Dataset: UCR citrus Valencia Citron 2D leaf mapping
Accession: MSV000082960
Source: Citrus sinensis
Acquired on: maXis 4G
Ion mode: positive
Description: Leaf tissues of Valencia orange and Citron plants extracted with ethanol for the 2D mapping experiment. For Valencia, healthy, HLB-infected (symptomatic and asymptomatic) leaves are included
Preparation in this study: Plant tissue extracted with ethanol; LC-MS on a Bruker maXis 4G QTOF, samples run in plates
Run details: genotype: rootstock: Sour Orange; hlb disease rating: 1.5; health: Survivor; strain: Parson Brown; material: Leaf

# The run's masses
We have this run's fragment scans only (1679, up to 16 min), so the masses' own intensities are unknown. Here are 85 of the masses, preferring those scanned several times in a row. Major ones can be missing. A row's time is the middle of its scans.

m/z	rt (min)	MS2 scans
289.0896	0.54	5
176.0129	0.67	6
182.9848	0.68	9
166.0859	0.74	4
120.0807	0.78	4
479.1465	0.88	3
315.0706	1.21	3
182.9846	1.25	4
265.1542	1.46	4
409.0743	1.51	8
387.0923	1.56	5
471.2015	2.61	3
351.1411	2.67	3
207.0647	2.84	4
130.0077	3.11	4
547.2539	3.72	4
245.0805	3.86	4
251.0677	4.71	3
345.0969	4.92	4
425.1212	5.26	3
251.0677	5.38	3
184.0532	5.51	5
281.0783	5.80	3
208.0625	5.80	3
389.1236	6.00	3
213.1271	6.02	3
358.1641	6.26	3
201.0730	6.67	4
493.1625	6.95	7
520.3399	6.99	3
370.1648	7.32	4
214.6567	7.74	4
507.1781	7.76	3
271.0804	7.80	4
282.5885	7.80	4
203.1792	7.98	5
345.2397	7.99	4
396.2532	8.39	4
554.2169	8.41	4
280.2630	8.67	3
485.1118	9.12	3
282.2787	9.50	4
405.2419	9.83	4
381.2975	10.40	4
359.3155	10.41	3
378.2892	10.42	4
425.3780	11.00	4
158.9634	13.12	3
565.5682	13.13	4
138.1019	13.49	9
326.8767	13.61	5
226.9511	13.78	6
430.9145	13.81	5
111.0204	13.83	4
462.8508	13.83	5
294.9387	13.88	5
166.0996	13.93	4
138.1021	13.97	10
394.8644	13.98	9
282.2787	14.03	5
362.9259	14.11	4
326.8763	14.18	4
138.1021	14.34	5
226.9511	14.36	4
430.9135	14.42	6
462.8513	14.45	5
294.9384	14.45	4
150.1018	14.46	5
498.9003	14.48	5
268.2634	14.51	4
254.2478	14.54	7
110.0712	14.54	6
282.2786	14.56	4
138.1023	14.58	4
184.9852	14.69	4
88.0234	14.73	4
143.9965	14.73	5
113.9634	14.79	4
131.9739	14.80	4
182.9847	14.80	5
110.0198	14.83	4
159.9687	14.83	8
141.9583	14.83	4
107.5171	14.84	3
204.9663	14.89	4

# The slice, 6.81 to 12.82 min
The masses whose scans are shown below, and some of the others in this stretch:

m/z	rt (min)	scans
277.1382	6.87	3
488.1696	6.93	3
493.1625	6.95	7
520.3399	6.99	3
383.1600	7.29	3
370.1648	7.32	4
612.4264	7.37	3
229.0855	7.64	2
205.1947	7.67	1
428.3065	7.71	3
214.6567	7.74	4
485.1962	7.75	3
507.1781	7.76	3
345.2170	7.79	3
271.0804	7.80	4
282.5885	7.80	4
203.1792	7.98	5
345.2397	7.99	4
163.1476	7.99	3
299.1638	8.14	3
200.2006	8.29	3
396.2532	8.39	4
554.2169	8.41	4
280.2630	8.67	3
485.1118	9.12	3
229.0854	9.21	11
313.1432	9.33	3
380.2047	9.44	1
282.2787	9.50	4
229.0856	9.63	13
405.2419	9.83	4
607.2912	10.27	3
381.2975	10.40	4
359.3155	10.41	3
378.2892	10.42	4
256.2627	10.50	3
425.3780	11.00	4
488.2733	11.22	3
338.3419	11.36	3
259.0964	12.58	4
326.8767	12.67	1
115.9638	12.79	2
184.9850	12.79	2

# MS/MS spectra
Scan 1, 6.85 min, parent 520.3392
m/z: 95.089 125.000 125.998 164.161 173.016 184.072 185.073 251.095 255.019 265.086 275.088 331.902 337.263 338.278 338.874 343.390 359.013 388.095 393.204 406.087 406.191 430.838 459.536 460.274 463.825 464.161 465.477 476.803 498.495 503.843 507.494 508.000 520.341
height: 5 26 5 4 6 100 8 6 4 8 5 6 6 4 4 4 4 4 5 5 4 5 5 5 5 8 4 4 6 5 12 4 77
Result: Assigned product ions: 393.204 C18H34O7P+, 125.000 C2H6O4P+. The ion is C26H51NO7P+. Class: Glycerophospholipids.

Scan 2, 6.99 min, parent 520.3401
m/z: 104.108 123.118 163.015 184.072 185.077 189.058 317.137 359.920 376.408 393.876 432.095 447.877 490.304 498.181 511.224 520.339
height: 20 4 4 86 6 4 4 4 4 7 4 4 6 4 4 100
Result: lysophosphatidylcholine; LPC 18:2; C26H50NO7P; [M+H]+.

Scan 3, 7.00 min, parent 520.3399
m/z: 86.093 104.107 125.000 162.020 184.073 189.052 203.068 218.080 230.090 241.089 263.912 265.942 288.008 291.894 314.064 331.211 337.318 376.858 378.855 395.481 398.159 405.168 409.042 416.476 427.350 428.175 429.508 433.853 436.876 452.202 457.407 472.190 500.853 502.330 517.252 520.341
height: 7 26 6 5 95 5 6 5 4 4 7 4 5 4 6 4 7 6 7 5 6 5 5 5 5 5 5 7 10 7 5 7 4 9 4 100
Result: Fragments: 502.330 C26H49NO6P+, 184.073 C5H15NO4P+, 104.107 C5H14NO+. [M+H]+ of LPC 18:2, C26H50NO7P (rule-based lipid annotation). Double-bond position and branching are not determined.

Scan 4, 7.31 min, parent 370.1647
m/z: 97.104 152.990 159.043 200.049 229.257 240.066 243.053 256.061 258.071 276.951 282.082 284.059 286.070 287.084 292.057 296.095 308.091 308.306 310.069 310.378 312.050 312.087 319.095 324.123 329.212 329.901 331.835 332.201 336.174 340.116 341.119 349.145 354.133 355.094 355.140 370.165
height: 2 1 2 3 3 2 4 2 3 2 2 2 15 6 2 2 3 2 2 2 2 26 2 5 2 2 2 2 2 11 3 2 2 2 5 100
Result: Fragments: 354.133 C20H20NO5+, 324.123 C19H18NO4+, 312.087 C17H14NO5+, 308.091 C18H14NO4+, 286.070 C15H12NO5+, 240.066 C14H10NO3+. The ion is C21H24NO5+.

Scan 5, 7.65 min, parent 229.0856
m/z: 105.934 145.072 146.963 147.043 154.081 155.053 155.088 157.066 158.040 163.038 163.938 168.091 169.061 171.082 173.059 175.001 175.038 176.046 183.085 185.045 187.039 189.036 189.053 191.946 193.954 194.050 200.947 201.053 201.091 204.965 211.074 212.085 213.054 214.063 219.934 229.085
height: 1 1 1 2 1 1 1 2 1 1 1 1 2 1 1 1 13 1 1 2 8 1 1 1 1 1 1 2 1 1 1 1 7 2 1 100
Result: Fragments: 213.054 C13H9O3+, 187.039 C11H7O3+, 175.038 C10H7O3+, 147.043 C9H7O2+. Ion C14H13O3+, likely [M+H]+ of C14H12O3; structure open.
Chance of each structure for C14H12O3 [M+H]+: 0.18 Seselin, CC1(C)C=Cc2c(ccc3ccc(=O)oc23)O1; 0.11 Xanthyletin, CC1(C)C=Cc2cc3ccc(=O)oc3cc2O1; 0.71 not listed

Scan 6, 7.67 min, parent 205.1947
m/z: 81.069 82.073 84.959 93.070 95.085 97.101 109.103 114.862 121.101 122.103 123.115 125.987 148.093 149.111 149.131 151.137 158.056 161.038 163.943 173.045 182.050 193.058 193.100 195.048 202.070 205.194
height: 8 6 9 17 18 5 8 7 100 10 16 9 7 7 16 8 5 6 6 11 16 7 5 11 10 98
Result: The ion is C15H25+.

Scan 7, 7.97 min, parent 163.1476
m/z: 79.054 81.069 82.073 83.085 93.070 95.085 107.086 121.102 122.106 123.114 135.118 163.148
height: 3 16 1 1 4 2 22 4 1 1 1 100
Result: Fragment formulas: 107.086 C8H11+, 93.070 C7H9+, 81.069 C6H9+. The ion is C12H19+.

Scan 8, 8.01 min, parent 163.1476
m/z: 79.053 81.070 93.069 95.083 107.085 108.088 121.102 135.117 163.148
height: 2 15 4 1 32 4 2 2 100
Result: The ion is C12H19+.

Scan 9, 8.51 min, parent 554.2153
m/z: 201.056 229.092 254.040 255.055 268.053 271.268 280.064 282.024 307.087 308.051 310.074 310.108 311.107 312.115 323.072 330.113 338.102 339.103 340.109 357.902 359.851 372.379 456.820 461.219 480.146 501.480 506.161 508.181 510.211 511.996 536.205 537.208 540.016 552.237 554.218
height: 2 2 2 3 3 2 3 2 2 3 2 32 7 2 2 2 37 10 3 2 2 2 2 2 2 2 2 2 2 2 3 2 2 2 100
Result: Fragments: 536.205 C26H27FN7O5+, 510.211 C24H28N7O6+, 323.072 C11H11N6O6+. Best formula C26H28FN7O6 as [M+H]+; not identified further.

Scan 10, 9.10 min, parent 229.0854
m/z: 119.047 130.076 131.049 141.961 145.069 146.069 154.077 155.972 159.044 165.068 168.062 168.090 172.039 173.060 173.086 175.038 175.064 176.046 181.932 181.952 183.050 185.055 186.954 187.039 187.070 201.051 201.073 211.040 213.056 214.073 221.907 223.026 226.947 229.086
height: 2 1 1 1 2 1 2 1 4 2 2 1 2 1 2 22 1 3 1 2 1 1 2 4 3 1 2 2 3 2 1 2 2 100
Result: The ion is C14H13O3+.
Chance of each structure: 0.18 Marmesin, CC(C)(O)C1Cc2cc3ccc(=O)oc3cc2O1 as [M+H-H2O]+; 0.08 2-prop-1-en-2-yl-2,3-dihydrofuro[2,3-g]chromen-6-one, C=C(C)C1Cc2cc3oc(=O)ccc3cc2O1 as [M+H]+; 0.06 Aegelinol, CC1(C)Oc2cc3oc(=O)ccc3cc2CC1O as [M+H-H2O]+; 0.68 not listed

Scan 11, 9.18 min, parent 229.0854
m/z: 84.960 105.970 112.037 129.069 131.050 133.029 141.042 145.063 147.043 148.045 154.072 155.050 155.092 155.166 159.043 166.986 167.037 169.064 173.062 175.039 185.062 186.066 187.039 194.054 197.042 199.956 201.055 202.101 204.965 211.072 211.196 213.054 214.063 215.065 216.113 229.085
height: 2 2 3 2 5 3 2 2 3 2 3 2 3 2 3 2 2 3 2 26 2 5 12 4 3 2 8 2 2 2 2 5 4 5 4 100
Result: The ion is C14H13O3+. Class: Coumarins and derivatives.
Chance of each structure: 0.19 angenomalin, C=C(C)C1Cc2c(ccc3ccc(=O)oc23)O1 as [M+H]+; 0.09 2-prop-1-en-2-yl-2,3-dihydrofuro[2,3-g]chromen-6-one, C=C(C)C1Cc2cc3oc(=O)ccc3cc2O1 as [M+H]+; 0.07 Marmesin, CC(C)(O)C1Cc2cc3ccc(=O)oc3cc2O1 as [M+H-H2O]+; 0.05 Aegelinol, CC1(C)Oc2cc3oc(=O)ccc3cc2CC1O as [M+H-H2O]+; 0.60 not listed

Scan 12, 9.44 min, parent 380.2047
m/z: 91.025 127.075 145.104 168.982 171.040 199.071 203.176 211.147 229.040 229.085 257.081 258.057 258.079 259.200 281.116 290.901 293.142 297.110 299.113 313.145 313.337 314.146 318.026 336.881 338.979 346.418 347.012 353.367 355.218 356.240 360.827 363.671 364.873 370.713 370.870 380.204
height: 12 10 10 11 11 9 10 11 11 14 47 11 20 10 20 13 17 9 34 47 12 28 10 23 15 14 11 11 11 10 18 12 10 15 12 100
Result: Small ions: 171.040 C6H7N2O4+.

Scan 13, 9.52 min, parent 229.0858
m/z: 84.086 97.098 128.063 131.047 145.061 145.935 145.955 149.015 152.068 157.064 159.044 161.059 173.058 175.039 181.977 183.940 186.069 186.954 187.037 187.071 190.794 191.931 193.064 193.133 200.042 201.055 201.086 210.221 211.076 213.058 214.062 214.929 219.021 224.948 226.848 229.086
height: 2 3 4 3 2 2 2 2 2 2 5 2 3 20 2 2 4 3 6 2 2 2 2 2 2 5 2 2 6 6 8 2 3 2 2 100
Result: The ion is C14H13O3+.
Chance of each structure: 0.25 Seselin, CC1(C)C=Cc2c(ccc3ccc(=O)oc23)O1 as [M+H]+; 0.09 Marmesin, CC(C)(O)C1Cc2cc3ccc(=O)oc3cc2O1 as [M+H-H2O]+; 0.07 2,2-dimethylpyrano[2,3-b]chromen-5-one, CC1(C)C=Cc2c(oc3ccccc3c2=O)O1 as [M+H]+; 0.04 angenomalin, C=C(C)C1Cc2c(ccc3ccc(=O)oc23)O1 as [M+H]+; 0.03 CC1(C)C=Cc2oc(=O)c3ccccc3c2O1 as [M+H]+ (in silico); 0.52 not listed

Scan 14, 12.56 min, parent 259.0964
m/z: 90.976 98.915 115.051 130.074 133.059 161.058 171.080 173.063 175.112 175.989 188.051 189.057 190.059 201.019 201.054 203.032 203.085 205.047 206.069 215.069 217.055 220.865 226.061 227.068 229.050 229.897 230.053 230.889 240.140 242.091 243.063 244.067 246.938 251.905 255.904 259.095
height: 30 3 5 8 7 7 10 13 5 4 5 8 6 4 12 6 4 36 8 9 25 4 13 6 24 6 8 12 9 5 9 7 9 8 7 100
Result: The ion is C15H15O4+.

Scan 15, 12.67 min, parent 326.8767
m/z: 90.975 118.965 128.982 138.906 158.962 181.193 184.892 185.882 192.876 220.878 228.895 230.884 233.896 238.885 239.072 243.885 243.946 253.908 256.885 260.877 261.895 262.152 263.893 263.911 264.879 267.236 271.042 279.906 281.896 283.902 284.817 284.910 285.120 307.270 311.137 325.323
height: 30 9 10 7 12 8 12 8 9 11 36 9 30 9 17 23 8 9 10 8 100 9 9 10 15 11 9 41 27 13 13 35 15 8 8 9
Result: Likely inorganic or metal-containing ion.

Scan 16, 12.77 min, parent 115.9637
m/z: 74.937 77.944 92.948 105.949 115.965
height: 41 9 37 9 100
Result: Likely inorganic or metal-containing ion. This scan alone may not settle the call.

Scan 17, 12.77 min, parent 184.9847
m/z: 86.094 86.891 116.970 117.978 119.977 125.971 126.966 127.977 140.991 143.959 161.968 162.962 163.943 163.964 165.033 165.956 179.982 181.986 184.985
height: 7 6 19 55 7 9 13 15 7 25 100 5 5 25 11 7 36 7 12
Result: Likely inorganic or metal-containing ion.

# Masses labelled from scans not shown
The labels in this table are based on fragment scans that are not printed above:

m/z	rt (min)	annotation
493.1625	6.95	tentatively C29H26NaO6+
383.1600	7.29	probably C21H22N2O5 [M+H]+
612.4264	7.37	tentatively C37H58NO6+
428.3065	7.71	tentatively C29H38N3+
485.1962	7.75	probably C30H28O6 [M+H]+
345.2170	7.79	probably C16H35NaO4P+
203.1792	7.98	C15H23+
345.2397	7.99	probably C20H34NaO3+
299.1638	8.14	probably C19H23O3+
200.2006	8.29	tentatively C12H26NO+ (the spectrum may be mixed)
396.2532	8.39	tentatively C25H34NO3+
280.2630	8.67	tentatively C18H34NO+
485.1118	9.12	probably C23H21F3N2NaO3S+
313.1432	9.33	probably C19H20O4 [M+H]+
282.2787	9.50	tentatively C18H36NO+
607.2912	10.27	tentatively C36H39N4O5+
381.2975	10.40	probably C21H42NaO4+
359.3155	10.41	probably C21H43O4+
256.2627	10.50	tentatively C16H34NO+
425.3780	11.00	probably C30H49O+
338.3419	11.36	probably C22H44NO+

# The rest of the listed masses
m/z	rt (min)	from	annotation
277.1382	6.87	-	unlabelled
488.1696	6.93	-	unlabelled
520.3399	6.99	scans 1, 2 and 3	LPC 18:2, C26H50NO7P [M+H]+
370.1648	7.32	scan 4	C21H24NO5+
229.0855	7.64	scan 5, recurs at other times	probably C14H12O3 [M+H]+ (perhaps background, or a peak's tail)
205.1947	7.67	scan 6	C15H25+
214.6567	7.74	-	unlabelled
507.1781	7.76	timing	probably [M+Na]+ of the molecule that gives 485.1962 (C30H28O6)
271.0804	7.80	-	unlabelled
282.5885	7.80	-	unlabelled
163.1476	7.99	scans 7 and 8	C12H19+
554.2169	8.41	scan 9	probably C26H28FN7O6 [M+H]+
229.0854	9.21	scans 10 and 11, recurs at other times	C14H13O3+ (perhaps background, or a peak's tail)
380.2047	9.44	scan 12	unlabelled
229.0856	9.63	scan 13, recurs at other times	C14H13O3+ (perhaps background, or a peak's tail)
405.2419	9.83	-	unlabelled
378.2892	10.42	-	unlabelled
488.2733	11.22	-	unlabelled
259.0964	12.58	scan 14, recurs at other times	probably C15H15O4+ (perhaps background, or a peak's tail)
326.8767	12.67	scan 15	probably an inorganic or metal-containing ion
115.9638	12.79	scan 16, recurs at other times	probably an inorganic or metal-containing ion (perhaps background, or a peak's tail)
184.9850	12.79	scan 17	probably an inorganic or metal-containing ion

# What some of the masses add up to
- At 7.75 min, 2 masses probably come from one molecule, C30H28O6: 485.1962 [M+H]+ and 507.1781 [M+Na]+.